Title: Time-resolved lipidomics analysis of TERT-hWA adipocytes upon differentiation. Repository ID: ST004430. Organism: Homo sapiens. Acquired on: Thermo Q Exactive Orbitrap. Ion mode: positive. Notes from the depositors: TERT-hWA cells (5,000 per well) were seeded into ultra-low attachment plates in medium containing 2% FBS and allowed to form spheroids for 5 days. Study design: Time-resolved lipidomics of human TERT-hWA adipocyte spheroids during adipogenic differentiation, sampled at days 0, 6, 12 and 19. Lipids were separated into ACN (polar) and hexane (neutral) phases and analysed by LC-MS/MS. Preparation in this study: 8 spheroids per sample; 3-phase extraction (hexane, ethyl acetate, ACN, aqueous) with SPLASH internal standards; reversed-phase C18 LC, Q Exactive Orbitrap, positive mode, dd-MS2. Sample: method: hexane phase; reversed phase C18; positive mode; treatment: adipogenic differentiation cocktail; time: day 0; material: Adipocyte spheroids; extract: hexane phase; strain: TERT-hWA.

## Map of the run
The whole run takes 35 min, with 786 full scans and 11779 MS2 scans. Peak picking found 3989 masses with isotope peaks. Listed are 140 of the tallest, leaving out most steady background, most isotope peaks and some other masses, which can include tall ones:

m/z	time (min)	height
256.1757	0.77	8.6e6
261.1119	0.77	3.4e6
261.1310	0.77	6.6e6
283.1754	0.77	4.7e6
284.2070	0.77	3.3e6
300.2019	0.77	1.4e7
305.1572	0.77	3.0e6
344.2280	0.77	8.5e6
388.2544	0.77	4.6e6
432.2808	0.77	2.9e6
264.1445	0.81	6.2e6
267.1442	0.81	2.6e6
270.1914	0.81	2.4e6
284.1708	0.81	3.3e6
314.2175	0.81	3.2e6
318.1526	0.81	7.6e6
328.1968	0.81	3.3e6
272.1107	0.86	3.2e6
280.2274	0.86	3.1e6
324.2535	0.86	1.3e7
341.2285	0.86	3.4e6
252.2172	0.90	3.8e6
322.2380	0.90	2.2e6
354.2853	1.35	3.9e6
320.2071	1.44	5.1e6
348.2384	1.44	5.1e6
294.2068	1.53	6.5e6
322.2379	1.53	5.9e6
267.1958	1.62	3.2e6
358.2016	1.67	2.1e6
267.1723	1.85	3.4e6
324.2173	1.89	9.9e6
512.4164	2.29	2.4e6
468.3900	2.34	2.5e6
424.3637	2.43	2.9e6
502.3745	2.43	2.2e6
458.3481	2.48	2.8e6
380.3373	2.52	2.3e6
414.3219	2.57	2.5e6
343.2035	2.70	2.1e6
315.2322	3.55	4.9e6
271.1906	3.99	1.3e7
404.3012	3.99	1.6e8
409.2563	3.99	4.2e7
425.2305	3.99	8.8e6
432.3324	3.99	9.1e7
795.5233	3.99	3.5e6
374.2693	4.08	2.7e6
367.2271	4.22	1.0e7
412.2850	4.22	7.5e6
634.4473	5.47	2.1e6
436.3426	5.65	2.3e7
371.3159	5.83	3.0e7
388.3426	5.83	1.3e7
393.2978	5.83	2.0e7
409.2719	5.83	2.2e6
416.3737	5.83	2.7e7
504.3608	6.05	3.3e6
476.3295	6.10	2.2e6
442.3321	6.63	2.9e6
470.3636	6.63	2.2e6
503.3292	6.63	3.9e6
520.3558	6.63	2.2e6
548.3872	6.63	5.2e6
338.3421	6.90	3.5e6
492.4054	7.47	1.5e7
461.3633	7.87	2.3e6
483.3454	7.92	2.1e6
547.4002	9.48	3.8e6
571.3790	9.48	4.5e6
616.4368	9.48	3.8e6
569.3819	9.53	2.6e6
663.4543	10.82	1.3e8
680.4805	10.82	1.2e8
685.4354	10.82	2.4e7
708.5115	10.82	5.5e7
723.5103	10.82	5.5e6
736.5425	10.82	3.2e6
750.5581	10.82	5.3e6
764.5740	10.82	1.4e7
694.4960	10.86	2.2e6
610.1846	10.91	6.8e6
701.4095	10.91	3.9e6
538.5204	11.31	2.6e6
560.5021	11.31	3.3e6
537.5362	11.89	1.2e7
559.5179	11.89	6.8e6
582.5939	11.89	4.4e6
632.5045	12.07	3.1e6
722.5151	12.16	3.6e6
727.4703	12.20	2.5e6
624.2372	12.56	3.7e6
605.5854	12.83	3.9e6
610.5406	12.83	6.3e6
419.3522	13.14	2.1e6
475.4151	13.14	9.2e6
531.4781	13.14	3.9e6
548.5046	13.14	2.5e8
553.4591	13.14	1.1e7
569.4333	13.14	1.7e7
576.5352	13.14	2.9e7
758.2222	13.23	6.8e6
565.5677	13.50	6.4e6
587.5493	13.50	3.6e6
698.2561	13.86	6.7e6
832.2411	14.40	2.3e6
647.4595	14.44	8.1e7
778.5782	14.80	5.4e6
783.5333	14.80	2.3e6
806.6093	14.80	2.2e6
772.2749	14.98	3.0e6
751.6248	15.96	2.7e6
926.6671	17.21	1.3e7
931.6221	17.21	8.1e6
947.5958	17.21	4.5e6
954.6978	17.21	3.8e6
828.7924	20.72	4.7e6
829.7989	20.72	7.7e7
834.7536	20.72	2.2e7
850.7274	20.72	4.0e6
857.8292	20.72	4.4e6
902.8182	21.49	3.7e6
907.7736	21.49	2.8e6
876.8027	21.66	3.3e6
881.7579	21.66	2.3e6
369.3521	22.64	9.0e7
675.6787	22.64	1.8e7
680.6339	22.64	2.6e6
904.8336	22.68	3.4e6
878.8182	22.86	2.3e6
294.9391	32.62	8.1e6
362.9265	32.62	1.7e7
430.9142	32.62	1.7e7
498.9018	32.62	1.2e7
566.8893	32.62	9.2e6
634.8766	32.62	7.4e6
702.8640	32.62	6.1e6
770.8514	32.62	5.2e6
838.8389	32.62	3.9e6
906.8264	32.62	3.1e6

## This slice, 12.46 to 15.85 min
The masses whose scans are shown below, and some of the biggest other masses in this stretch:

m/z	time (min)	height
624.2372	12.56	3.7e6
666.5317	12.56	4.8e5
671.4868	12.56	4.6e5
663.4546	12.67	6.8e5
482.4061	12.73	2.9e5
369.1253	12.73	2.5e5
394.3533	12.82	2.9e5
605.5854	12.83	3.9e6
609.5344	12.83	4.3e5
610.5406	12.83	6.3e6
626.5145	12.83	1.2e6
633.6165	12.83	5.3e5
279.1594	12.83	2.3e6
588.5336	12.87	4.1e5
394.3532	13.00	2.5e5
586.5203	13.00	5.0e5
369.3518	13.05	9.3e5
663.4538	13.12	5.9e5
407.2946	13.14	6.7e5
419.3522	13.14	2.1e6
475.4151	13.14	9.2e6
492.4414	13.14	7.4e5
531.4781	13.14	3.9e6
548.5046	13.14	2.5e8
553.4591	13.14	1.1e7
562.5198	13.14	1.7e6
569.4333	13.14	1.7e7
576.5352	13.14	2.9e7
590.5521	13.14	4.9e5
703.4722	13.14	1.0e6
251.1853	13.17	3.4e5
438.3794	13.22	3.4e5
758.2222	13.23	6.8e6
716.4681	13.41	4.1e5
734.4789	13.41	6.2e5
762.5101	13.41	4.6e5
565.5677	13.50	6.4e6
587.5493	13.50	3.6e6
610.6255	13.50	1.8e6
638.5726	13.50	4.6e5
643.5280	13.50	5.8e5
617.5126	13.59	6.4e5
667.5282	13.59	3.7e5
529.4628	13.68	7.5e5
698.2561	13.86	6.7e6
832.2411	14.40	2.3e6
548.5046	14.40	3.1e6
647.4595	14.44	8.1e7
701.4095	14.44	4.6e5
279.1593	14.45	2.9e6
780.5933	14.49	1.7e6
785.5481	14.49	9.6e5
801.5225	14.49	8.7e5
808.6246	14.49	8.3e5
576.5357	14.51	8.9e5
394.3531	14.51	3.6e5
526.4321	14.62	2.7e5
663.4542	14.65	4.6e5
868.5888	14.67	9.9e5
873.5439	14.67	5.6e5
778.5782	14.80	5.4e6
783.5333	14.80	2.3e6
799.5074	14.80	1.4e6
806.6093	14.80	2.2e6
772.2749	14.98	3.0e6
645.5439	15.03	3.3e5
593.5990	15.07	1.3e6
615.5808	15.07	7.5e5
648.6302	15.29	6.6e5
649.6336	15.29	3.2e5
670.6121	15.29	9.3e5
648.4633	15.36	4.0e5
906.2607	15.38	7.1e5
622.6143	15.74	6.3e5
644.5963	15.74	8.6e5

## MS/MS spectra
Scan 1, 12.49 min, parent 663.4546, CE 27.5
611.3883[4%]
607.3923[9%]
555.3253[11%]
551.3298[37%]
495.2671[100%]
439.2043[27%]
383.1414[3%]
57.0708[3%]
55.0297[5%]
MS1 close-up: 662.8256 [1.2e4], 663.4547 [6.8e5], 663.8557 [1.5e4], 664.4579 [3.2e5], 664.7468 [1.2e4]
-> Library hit: Tris(2,4-di-tert-butylphenyl)phosphate; C42H63O4P; [M+H]+; CC(C)(C)c1cc(C(C)(C)C)ccc1OP(=O)(Oc1ccc(C(C)(C)C)cc1C(C)(C)C)Oc1ccc(C(C)(C)C)cc1C(C)(C)C.
Peak formulas, by exact mass:
607.3923: C38H56O4P+ (C4H8 lost)
551.3298: C34H48O4P+
495.2671: C30H40O4P+
439.2043: C26H32O4P+
383.1414: C22H24O4P+

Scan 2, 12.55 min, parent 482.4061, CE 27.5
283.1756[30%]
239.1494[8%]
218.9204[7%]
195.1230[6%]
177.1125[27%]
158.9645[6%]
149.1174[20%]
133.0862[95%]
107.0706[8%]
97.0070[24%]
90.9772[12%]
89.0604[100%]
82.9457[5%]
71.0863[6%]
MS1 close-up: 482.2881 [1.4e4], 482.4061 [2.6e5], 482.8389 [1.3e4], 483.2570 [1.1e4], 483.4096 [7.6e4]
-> C25H56NO7+; most likely C25H52O7 as [M+NH4]+. No structure assigned. (p = 0.90).
Peak formulas, by exact mass:
283.1756: C12H27O7+
239.1494: C10H23O6+
195.1230: C8H19O5+
149.1174: C7H17O3+
107.0706: C4H11O3+
71.0863: C5H11+
Structure candidates for C25H52O7 [M+NH4]+, most likely first:
CCCCCCCCCCCCCOCCOCCOCCOCCOCCOCCO, p=0.27
CCCCCCCCCCCC(C)OCCOCCOCCOCCOCCOCCO (in silico), p=0.08
something else, p=0.65

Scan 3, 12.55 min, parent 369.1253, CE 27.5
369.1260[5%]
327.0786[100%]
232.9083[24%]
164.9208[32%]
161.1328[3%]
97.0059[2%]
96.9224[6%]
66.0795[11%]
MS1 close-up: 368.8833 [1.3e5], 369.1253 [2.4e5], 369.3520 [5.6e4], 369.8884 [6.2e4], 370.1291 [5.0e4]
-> C21H22O4P+; most likely C21H21O4P as [M+H]+. No structure assigned. (p = 0.96). Class: Organic phosphoric acids and derivatives.
Peak formulas, by exact mass:
369.1260: C21H22O4P+ precursor
327.0786: C18H16O4P+ (C3H6 lost)
Structure candidates for C21H21O4P [M+H]+, most likely first:
2-Isopropylphenyl diphenyl phosphate, CC(C)c1ccccc1OP(=O)(Oc1ccccc1)Oc1ccccc1, p=0.24
diphenyl (4-propan-2-ylphenyl) phosphate, CC(C)c1ccc(OP(=O)(Oc2ccccc2)Oc2ccccc2)cc1, p=0.07
something else, p=0.69

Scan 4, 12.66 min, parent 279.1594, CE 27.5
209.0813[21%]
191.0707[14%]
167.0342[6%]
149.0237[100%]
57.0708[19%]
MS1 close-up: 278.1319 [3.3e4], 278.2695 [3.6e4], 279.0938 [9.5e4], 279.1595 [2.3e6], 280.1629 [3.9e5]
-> C16H23O4+; most likely C16H22O4 as [M+H]+. No structure assigned. (p = 0.96).
Peak formulas, by exact mass:
209.0813: C11H13O4+ (C5H10 lost)
191.0707: C11H11O3+ (C5H12O lost)
167.0342: C8H7O4+
149.0237: C8H5O3+
57.0708: C4H9+
Structure candidates for C16H22O4 [M+H]+, most likely first:
2-O-pentan-2-yl 1-O-propyl benzene-1,2-dicarboxylate, CCCOC(=O)c1ccccc1C(=O)OC(C)CCC, p=0.06
Dibutyl phthalate, CCCCOC(=O)c1ccccc1C(=O)OCCCC, p=0.04
Diisobutyl phthalate, CC(C)COC(=O)c1ccccc1C(=O)OCC(C)C, p=0.03
something else, p=0.87

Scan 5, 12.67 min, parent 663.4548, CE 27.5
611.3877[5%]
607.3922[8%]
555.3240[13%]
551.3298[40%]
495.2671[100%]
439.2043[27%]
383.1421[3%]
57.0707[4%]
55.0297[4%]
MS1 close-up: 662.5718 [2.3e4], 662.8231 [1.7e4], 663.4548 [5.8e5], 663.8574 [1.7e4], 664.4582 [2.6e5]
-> Tris(2,4-di-tert-butylphenyl)phosphate, C42H63O4P, [M+H]+, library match (level 2). SMILES CC(C)(C)c1ccc(OP(=O)(Oc2ccc(C(C)(C)C)cc2C(C)(C)C)Oc2ccc(C(C)(C)C)cc2C(C)(C)C)c(C(C)(C)C)c1 A positional isomer or stereoisomer could give the same spectrum.
Peak formulas, by exact mass:
607.3922: C38H56O4P+ (C4H8 lost)
551.3298: C34H48O4P+
495.2671: C30H40O4P+
439.2043: C26H32O4P+
383.1421: C22H24O4P+

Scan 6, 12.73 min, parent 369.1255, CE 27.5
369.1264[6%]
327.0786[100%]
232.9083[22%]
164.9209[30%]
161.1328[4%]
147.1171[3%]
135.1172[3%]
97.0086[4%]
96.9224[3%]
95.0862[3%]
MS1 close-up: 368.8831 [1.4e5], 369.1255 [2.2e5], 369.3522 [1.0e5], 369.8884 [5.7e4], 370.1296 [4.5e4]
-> C21H22O4P+; most likely C21H21O4P as [M+H]+. No structure assigned. (p = 0.96).
Peak formulas, by exact mass:
369.1264: C21H22O4P+ precursor
327.0786: C18H16O4P+ (C3H6 lost)
Structure candidates for C21H21O4P [M+H]+, most likely first:
2-Isopropylphenyl diphenyl phosphate, CC(C)c1ccccc1OP(=O)(Oc1ccccc1)Oc1ccccc1, p=0.24
diphenyl (4-propan-2-ylphenyl) phosphate, CC(C)c1ccc(OP(=O)(Oc2ccccc2)Oc2ccccc2)cc1, p=0.07
something else, p=0.69

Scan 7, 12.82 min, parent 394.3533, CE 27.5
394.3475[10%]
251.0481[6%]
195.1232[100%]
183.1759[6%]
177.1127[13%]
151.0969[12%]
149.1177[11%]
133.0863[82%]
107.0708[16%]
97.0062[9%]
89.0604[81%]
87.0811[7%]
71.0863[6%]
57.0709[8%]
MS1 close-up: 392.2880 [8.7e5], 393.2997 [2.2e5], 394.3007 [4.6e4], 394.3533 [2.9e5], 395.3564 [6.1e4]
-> C21H48NO5+; most likely C21H44O5 as [M+NH4]+. No structure assigned. (p = 0.96). Class: Organooxygen compounds.
Peak formulas, by exact mass:
195.1232: C8H19O5+
151.0969: C6H15O4+
149.1177: C7H17O3+
107.0708: C4H11O3+
87.0811: C5H11O+
71.0863: C5H11+
57.0709: C4H9+
Structure candidates for C21H44O5 [M+NH4]+, most likely first:
2-[2-[2-(2-tridecoxyethoxy)ethoxy]ethoxy]ethanol, CCCCCCCCCCCCCOCCOCCOCCOCCO, p=0.13
2-[2-[2-(2-tridecan-7-yloxyethoxy)ethoxy]ethoxy]ethanol, CCCCCCC(CCCCCC)OCCOCCOCCOCCO, p=0.06
CCCCCCCCCCCC(C)OCCOCCOCCOCCO (in silico), p=0.04
something else, p=0.77

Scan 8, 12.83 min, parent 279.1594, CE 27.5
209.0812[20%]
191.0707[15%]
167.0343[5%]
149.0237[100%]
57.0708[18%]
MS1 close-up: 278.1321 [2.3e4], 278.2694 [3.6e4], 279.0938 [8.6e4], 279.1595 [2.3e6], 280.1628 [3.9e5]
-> C16H23O4+; most likely C16H22O4 as [M+H]+. No structure assigned. (p = 0.96). Class: Benzene and substituted derivatives.
Peak formulas, by exact mass:
209.0812: C11H13O4+ (C5H10 lost)
191.0707: C11H11O3+ (C5H12O lost)
167.0343: C8H7O4+
149.0237: C8H5O3+
57.0708: C4H9+
Structure candidates for C16H22O4 [M+H]+, most likely first:
2-O-pentan-2-yl 1-O-propyl benzene-1,2-dicarboxylate, CCCOC(=O)c1ccccc1C(=O)OC(C)CCC, p=0.06
Dibutyl phthalate, CCCCOC(=O)c1ccccc1C(=O)OCCCC, p=0.04
Diisobutyl phthalate, CC(C)COC(=O)c1ccccc1C(=O)OCC(C)C, p=0.03
something else, p=0.87

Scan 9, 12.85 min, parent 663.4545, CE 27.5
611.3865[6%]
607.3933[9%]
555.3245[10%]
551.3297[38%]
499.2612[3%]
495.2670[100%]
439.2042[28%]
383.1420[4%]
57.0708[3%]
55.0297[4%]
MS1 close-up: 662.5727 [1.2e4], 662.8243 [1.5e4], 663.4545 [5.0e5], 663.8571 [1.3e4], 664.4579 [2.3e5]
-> [M+H]+, C42H63O4P, CC(C)(C)c1ccc(OP(=O)(Oc2ccc(C(C)(C)C)cc2C(C)(C)C)Oc2ccc(C(C)(C)C)cc2C(C)(C)C)c(C(C)(C)C)c1, Tris(2,4-di-tert-butylphenyl)phosphate [level 2].
Peak formulas, by exact mass:
607.3933: C38H56O4P+ (C4H8 lost)
551.3297: C34H48O4P+
495.2670: C30H40O4P+
439.2042: C26H32O4P+
383.1420: C22H24O4P+

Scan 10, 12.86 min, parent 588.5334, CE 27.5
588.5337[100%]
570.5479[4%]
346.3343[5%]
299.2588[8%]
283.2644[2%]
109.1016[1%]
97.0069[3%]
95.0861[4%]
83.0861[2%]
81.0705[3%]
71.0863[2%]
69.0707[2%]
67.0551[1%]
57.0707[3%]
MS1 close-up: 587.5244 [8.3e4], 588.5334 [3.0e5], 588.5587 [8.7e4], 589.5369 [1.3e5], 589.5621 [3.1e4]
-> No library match. No formula scored well. Fragments with one fitting formula: 109.1016 C8H13+, 95.0861 C7H11+, 83.0861 C6H11+, 81.0705 C6H9+.

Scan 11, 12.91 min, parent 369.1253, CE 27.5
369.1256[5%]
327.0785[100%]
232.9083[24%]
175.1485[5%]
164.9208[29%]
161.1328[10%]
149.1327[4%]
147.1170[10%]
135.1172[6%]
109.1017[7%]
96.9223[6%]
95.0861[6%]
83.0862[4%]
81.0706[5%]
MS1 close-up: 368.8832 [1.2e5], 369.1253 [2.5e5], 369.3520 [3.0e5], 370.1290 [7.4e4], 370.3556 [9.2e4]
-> C21H22O4P+; most likely C21H21O4P as [M+H]+. No structure assigned. (p = 0.90).
Peak formulas, by exact mass:
369.1256: C21H22O4P+ precursor
327.0785: C18H16O4P+ (C3H6 lost)
161.1328: C12H17+
149.1327: C11H17+
147.1170: C11H15+
135.1172: C10H15+
109.1017: C8H13+
95.0861: C7H11+
83.0862: C6H11+
81.0706: C6H9+
Structure candidates for C21H21O4P [M+H]+, most likely first:
2-Isopropylphenyl diphenyl phosphate, CC(C)c1ccccc1OP(=O)(Oc1ccccc1)Oc1ccccc1, p=0.24
diphenyl (4-propan-2-ylphenyl) phosphate, CC(C)c1ccc(OP(=O)(Oc2ccccc2)Oc2ccccc2)cc1, p=0.07
something else, p=0.69

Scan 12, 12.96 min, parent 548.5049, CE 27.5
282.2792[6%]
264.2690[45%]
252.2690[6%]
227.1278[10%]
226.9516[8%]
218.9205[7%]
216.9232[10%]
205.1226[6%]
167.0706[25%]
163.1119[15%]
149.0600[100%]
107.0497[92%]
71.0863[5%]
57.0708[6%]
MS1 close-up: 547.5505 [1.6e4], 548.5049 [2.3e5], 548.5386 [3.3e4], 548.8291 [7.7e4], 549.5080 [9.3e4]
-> ceramide; Cer 18:1;O2/17:2; C35H65NO3; [M+H]+. Double-bond positions are not determined.
Peak formulas, by exact mass:
282.2792: C18H36NO+
264.2690: C18H34N+
252.2690: C17H34N+
205.1226: C13H17O2+
167.0706: C9H11O3+
163.1119: C11H15O+
149.0600: C9H9O2+
107.0497: C7H7O+
71.0863: C5H11+
57.0708: C4H9+

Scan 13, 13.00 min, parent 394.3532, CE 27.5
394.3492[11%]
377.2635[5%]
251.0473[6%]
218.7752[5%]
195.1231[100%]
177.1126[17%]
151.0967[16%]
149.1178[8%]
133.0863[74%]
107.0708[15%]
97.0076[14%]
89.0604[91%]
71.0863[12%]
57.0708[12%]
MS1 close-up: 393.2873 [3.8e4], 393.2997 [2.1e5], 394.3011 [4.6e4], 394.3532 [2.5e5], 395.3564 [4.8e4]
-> C21H48NO5+; most likely C21H44O5 as [M+NH4]+. No structure assigned. (p = 0.96).
Peak formulas, by exact mass:
394.3492: C21H48NO5+ precursor
195.1231: C8H19O5+
151.0967: C6H15O4+
149.1178: C7H17O3+
107.0708: C4H11O3+
71.0863: C5H11+
57.0708: C4H9+
Structure candidates for C21H44O5 [M+NH4]+, most likely first:
2-[2-[2-(2-tridecoxyethoxy)ethoxy]ethoxy]ethanol, CCCCCCCCCCCCCOCCOCCOCCOCCO, p=0.13
2-[2-[2-(2-tridecan-7-yloxyethoxy)ethoxy]ethoxy]ethanol, CCCCCCC(CCCCCC)OCCOCCOCCOCCO, p=0.06
CCCCCCCCCCCC(C)OCCOCCOCCOCCO (in silico), p=0.04
something else, p=0.77

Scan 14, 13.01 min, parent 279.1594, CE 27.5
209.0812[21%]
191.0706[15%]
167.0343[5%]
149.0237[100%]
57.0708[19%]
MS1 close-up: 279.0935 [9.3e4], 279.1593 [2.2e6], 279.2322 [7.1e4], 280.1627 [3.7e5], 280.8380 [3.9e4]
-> C16H23O4+; most likely C16H22O4 as [M+H]+. No structure assigned. (p = 0.96).
Peak formulas, by exact mass:
209.0812: C11H13O4+ (C5H10 lost)
191.0706: C11H11O3+ (C5H12O lost)
167.0343: C8H7O4+
149.0237: C8H5O3+
57.0708: C4H9+
Structure candidates for C16H22O4 [M+H]+, most likely first:
2-O-pentan-2-yl 1-O-propyl benzene-1,2-dicarboxylate, CCCOC(=O)c1ccccc1C(=O)OC(C)CCC, p=0.06
Dibutyl phthalate, CCCCOC(=O)c1ccccc1C(=O)OCCCC, p=0.04
Diisobutyl phthalate, CC(C)COC(=O)c1ccccc1C(=O)OCC(C)C, p=0.03
something else, p=0.87

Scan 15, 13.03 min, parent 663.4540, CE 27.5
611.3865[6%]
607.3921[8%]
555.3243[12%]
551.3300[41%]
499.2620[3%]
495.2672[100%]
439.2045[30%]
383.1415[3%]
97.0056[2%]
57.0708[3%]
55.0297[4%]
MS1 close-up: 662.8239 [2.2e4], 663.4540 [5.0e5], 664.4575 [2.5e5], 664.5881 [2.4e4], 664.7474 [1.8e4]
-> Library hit: Tris(2,4-di-tert-butylphenyl)phosphate; C42H63O4P; [M+H]+; CC(C)(C)c1ccc(OP(=O)(Oc2ccc(C(C)(C)C)cc2C(C)(C)C)Oc2ccc(C(C)(C)C)cc2C(C)(C)C)c(C(C)(C)C)c1. No standard was run, so an isomer is possible.
Peak formulas, by exact mass:
607.3921: C38H56O4P+ (C4H8 lost)
551.3300: C34H48O4P+
495.2672: C30H40O4P+
439.2045: C26H32O4P+
383.1415: C22H24O4P+

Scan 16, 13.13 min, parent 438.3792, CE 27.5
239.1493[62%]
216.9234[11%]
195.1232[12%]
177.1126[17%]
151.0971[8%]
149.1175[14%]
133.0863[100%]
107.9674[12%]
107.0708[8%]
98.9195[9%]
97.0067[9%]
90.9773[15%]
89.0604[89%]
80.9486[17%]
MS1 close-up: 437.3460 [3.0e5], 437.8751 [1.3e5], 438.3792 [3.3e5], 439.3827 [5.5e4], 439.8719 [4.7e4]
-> C23H52NO6+; most likely C23H48O6 as [M+NH4]+. No structure assigned. (p = 0.91). Class: Organooxygen compounds.
Peak formulas, by exact mass:
239.1493: C10H23O6+
195.1232: C8H19O5+
151.0971: C6H15O4+
149.1175: C7H17O3+
107.0708: C4H11O3+

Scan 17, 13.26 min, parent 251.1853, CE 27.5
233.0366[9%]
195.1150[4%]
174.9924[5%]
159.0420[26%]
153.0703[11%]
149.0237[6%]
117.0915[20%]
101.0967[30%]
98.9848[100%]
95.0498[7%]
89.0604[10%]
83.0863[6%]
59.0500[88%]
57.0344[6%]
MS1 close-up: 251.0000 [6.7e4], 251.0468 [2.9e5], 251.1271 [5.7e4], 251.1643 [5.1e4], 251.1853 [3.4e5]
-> C12H27O5+; most likely C12H26O5 as [M+H]+. No structure assigned. The spectrum may be mixed.

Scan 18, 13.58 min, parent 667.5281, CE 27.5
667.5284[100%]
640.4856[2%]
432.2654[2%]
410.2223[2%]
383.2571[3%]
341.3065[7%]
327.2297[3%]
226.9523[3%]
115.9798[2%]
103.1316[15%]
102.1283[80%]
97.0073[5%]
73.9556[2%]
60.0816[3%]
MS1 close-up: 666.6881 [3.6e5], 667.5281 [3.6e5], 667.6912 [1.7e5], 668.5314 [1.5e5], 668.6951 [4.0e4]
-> Composition C41H72NaO5+; not identified further. Another ion of the same compound would help confirm this.

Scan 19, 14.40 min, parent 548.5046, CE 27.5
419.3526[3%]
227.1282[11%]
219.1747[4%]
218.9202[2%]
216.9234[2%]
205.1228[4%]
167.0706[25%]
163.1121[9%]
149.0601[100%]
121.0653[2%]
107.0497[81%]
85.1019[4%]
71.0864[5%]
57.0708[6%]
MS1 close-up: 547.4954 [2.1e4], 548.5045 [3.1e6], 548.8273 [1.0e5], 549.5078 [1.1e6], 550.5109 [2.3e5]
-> Composition C35H66NO3+; not identified further. (p = 0.99). Class: Fatty Acyls.
Peak formulas, by exact mass:
167.0706: C9H11O3+
163.1121: C11H15O+
149.0601: C9H9O2+
107.0497: C7H7O+
85.1019: C6H13+
71.0864: C5H11+
57.0708: C4H9+

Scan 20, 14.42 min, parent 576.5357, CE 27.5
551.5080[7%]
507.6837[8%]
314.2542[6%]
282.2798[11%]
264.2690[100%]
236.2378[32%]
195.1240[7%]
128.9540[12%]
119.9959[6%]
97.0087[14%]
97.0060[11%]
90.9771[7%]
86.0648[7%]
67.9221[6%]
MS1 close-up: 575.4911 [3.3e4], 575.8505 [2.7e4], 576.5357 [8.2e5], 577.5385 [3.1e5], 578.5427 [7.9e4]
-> Fragments are those of a ceramide. Mass fits Cer 37:3;O2, C37H69NO3, as [M+H]+. Only the total of carbons and double bonds is known.
Peak formulas, by exact mass:
282.2798: C18H36NO+
264.2690: C18H34N+
236.2378: C16H30N+

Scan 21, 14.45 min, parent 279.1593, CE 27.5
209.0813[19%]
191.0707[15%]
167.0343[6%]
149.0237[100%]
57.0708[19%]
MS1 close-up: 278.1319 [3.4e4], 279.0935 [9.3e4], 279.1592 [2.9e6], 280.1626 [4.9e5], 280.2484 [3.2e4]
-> C16H23O4+; most likely C16H22O4 as [M+H]+. No structure assigned. (p = 0.96).
Peak formulas, by exact mass:
209.0813: C11H13O4+ (C5H10 lost)
191.0707: C11H11O3+ (C5H12O lost)
167.0343: C8H7O4+
149.0237: C8H5O3+
57.0708: C4H9+
Structure candidates for C16H22O4 [M+H]+, most likely first:
2-O-pentan-2-yl 1-O-propyl benzene-1,2-dicarboxylate, CCCOC(=O)c1ccccc1C(=O)OC(C)CCC, p=0.06
Dibutyl phthalate, CCCCOC(=O)c1ccccc1C(=O)OCCCC, p=0.04
Diisobutyl phthalate, CC(C)COC(=O)c1ccccc1C(=O)OCC(C)C, p=0.03
something else, p=0.87

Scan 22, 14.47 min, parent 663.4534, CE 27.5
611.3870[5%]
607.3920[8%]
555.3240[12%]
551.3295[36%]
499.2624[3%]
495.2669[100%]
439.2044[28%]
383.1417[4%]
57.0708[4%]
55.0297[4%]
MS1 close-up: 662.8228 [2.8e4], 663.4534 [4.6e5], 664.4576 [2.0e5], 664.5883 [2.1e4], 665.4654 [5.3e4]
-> Tris(2,4-di-tert-butylphenyl)phosphate, C42H63O4P, [M+H]+, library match (level 2). SMILES CC(C)(C)c1ccc(OP(=O)(Oc2ccc(C(C)(C)C)cc2C(C)(C)C)Oc2ccc(C(C)(C)C)cc2C(C)(C)C)c(C(C)(C)C)c1 Regioisomers cannot be ruled out by MS2.
Peak formulas, by exact mass:
607.3920: C38H56O4P+ (C4H8 lost)
551.3295: C34H48O4P+
495.2669: C30H40O4P+
439.2044: C26H32O4P+
383.1417: C22H24O4P+

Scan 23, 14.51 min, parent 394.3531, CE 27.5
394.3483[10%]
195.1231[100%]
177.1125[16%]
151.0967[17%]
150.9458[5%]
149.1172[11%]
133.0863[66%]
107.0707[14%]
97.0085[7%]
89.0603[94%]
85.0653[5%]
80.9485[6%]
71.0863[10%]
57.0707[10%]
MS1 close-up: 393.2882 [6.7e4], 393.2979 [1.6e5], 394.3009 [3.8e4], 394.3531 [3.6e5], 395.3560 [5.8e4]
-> C21H48NO5+; most likely C21H44O5 as [M+NH4]+. No structure assigned. (p = 0.96).
Peak formulas, by exact mass:
195.1231: C8H19O5+
151.0967: C6H15O4+
149.1172: C7H17O3+
107.0707: C4H11O3+
85.0653: C5H9O+
71.0863: C5H11+
57.0707: C4H9+
Structure candidates for C21H44O5 [M+NH4]+, most likely first:
2-[2-[2-(2-tridecoxyethoxy)ethoxy]ethoxy]ethanol, CCCCCCCCCCCCCOCCOCCOCCOCCO, p=0.13
2-[2-[2-(2-tridecan-7-yloxyethoxy)ethoxy]ethoxy]ethanol, CCCCCCC(CCCCCC)OCCOCCOCCOCCO, p=0.06
CCCCCCCCCCCC(C)OCCOCCOCCOCCO (in silico), p=0.04
something else, p=0.77

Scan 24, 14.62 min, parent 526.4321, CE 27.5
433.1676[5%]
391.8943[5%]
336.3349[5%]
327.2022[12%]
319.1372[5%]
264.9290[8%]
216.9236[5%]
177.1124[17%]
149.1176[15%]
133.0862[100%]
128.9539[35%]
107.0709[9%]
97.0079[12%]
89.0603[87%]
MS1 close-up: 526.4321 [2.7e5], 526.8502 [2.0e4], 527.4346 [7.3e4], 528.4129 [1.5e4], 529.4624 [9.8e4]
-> Best ion formula, uncertain: C27H60NO8+. This spectrum alone may not be enough to confirm it. (p = 0.69).
Peak formulas, by exact mass:
327.2022: C14H31O8+
149.1176: C7H17O3+
107.0709: C4H11O3+
Structure candidates for C27H56O8 [M+NH4]+, most likely first:
CCCCCCCCCCCCCOCCOCCOCCOCCOCCOCCOCCO, p=0.28
CC(C)CCCCCCCCCCOCCOCCOCCOCCOCCOCCOCCO, p=0.03
something else, p=0.69

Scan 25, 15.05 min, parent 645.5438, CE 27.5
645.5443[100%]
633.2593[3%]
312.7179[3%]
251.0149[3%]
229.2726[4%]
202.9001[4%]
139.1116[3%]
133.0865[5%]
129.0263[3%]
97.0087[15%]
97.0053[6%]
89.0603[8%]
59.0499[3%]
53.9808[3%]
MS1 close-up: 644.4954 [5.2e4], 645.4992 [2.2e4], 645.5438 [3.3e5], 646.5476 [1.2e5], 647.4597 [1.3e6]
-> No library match. No formula scored well. Fragments with one fitting formula: 133.0865 C6H13O3+, 89.0603 C4H9O2+. Possible markers: 133.0865 (polyethylene glycol unit), 89.0603 (polyethylene glycol unit).

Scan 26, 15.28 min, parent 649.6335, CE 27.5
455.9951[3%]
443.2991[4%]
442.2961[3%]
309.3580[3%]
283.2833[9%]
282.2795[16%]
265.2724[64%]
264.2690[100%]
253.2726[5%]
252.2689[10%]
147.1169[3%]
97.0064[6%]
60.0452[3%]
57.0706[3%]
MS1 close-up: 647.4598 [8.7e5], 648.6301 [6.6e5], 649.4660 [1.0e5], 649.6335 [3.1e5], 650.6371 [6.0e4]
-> Tentatively the lipid Cer 42:2;O2 (C42H81NO3, [M+H]+). What was isolated is the M+1 isotope of that ion. (p = 0.57)

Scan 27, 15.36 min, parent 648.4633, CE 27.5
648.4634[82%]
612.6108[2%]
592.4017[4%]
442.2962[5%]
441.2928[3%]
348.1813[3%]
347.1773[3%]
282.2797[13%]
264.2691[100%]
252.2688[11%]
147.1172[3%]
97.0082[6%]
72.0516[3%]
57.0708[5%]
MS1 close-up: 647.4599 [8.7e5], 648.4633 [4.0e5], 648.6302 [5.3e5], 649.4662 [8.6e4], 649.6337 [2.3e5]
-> Composition C42H64O3P+; not identified further. What was isolated is the M+1 isotope of that ion. The spectrum may be mixed.

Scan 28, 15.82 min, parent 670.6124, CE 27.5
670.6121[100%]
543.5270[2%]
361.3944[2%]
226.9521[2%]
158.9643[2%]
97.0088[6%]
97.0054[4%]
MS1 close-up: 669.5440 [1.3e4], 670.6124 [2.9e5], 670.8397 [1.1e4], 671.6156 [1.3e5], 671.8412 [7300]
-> Composition C42H81NNaO3+; not identified further. Another ion of the same compound would help confirm this.

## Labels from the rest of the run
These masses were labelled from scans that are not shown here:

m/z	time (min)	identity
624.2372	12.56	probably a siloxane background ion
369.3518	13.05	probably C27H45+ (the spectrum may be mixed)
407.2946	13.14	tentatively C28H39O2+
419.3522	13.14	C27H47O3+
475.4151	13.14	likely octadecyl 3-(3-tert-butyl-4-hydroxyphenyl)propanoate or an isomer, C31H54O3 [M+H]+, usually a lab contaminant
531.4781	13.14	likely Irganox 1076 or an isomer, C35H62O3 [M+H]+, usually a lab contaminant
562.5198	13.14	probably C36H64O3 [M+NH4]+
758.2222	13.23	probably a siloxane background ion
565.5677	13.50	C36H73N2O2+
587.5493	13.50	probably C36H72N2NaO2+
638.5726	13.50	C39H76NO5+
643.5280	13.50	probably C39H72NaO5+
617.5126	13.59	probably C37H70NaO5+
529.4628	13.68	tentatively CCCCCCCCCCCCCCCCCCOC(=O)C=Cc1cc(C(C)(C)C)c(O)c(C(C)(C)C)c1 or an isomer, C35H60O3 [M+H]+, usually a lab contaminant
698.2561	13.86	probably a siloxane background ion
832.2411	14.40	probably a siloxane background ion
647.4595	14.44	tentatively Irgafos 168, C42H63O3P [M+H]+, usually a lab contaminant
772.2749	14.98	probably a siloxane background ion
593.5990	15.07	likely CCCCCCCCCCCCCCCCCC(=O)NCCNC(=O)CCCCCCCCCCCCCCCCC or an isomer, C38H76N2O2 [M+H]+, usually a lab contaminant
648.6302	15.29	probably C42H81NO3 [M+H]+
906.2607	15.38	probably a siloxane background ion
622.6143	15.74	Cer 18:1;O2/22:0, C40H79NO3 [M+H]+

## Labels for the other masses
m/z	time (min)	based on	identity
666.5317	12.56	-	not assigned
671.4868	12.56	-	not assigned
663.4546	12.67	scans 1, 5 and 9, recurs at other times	putatively Tris(2,4-di-tert-butylphenyl)phosphate, C42H63O4P [M+H]+, usually a lab contaminant (perhaps background, or a peak's tail)
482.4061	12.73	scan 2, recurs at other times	probably C25H52O7 [M+NH4]+ (perhaps background, or a peak's tail)
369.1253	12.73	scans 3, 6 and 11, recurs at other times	probably C21H21O4P [M+H]+ (perhaps background, or a peak's tail)
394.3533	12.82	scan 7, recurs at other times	probably C21H44O5 [M+NH4]+ (perhaps background, or a peak's tail)
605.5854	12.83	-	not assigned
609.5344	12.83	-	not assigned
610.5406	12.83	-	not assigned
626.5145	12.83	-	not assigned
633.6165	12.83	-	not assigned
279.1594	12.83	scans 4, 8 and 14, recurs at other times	probably C16H22O4 [M+H]+ (perhaps background, or a peak's tail)
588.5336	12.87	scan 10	not assigned
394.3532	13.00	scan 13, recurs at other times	probably C21H44O5 [M+NH4]+ (perhaps background, or a peak's tail)
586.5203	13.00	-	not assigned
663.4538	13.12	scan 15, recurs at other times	putatively Tris(2,4-di-tert-butylphenyl)phosphate, C42H63O4P [M+H]+, usually a lab contaminant (perhaps background, or a peak's tail)
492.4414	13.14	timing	probably [M+NH4]+ of the molecule that gives 475.4151 (C31H54O3), usually a lab contaminant
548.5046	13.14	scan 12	Cer 18:1;O2/17:2, C35H65NO3 [M+H]+
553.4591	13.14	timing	probably [M+Na]+ of the molecule that gives 531.4781 (likely Irganox 1076 or an isomer), usually a lab contaminant
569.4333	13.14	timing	probably [M+K]+ of the molecule that gives 531.4781 (likely Irganox 1076 or an isomer), usually a lab contaminant
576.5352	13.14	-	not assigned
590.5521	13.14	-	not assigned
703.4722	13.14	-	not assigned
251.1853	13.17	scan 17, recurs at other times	probably C12H26O5 [M+H]+ (the spectrum may be mixed) (perhaps background, or a peak's tail)
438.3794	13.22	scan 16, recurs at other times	probably C23H48O6 [M+NH4]+ (perhaps background, or a peak's tail)
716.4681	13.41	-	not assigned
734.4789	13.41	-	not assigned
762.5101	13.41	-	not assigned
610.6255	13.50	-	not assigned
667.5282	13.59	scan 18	probably C41H72NaO5+
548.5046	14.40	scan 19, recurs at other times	C35H66NO3+ (perhaps background, or a peak's tail)
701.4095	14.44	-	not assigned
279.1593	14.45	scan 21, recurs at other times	probably C16H22O4 [M+H]+ (perhaps background, or a peak's tail)
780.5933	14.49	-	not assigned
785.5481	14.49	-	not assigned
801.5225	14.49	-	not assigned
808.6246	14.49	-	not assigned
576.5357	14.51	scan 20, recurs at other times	Cer 37:3;O2, C37H69NO3 [M+H]+ (perhaps background, or a peak's tail)
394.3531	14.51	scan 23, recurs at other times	probably C21H44O5 [M+NH4]+ (perhaps background, or a peak's tail)
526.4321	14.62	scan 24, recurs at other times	tentatively C27H60NO8+ (perhaps background, or a peak's tail)
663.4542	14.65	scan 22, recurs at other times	putatively Tris(2,4-di-tert-butylphenyl)phosphate, C42H63O4P [M+H]+, usually a lab contaminant (perhaps background, or a peak's tail)
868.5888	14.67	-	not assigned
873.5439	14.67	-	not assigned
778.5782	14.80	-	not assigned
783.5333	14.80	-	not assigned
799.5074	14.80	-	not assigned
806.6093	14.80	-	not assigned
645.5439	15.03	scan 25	not assigned
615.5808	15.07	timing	probably [M+Na]+ of the molecule that gives 593.5990 (C38H76N2O2), usually a lab contaminant
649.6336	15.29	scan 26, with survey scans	probably an isotope peak of 648.6302
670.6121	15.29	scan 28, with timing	probably [M+Na]+ of the molecule that gives 648.6302 (C42H81NO3)
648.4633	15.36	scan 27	perhaps an isotope peak of C42H64O3P+
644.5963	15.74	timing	probably [M+Na]+ of the molecule that gives 622.6143 (Cer 18:1;O2/22:0)

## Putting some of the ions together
- At 13.14 min, 2 masses probably come from one molecule, likely octadecyl 3-(3-tert-butyl-4-hydroxyphenyl)propanoate or an isomer (C31H54O3), usually a lab contaminant: 475.4151 [M+H]+ and 492.4414 [M+NH4]+.
- At 13.14 min, 3 masses probably come from one molecule, likely Irganox 1076 or an isomer (C35H62O3), usually a lab contaminant: 531.4781 [M+H]+, 553.4591 [M+Na]+ and 569.4333 [M+K]+.
- At 15.07 min, 2 masses probably come from one molecule, likely CCCCCCCCCCCCCCCCCC(=O)NCCNC(=O)CCCCCCCCCCCCCCCCC or an isomer (C38H76N2O2), usually a lab contaminant: 593.5990 [M+H]+ and 615.5808 [M+Na]+.
- At 15.29 min, 2 masses probably come from one molecule, C42H81NO3: 648.6302 [M+H]+ and 670.6121 [M+Na]+.
- At 15.74 min, 2 masses probably come from one molecule, Cer 18:1;O2/22:0 (C40H79NO3): 622.6143 [M+H]+ and 644.5963 [M+Na]+.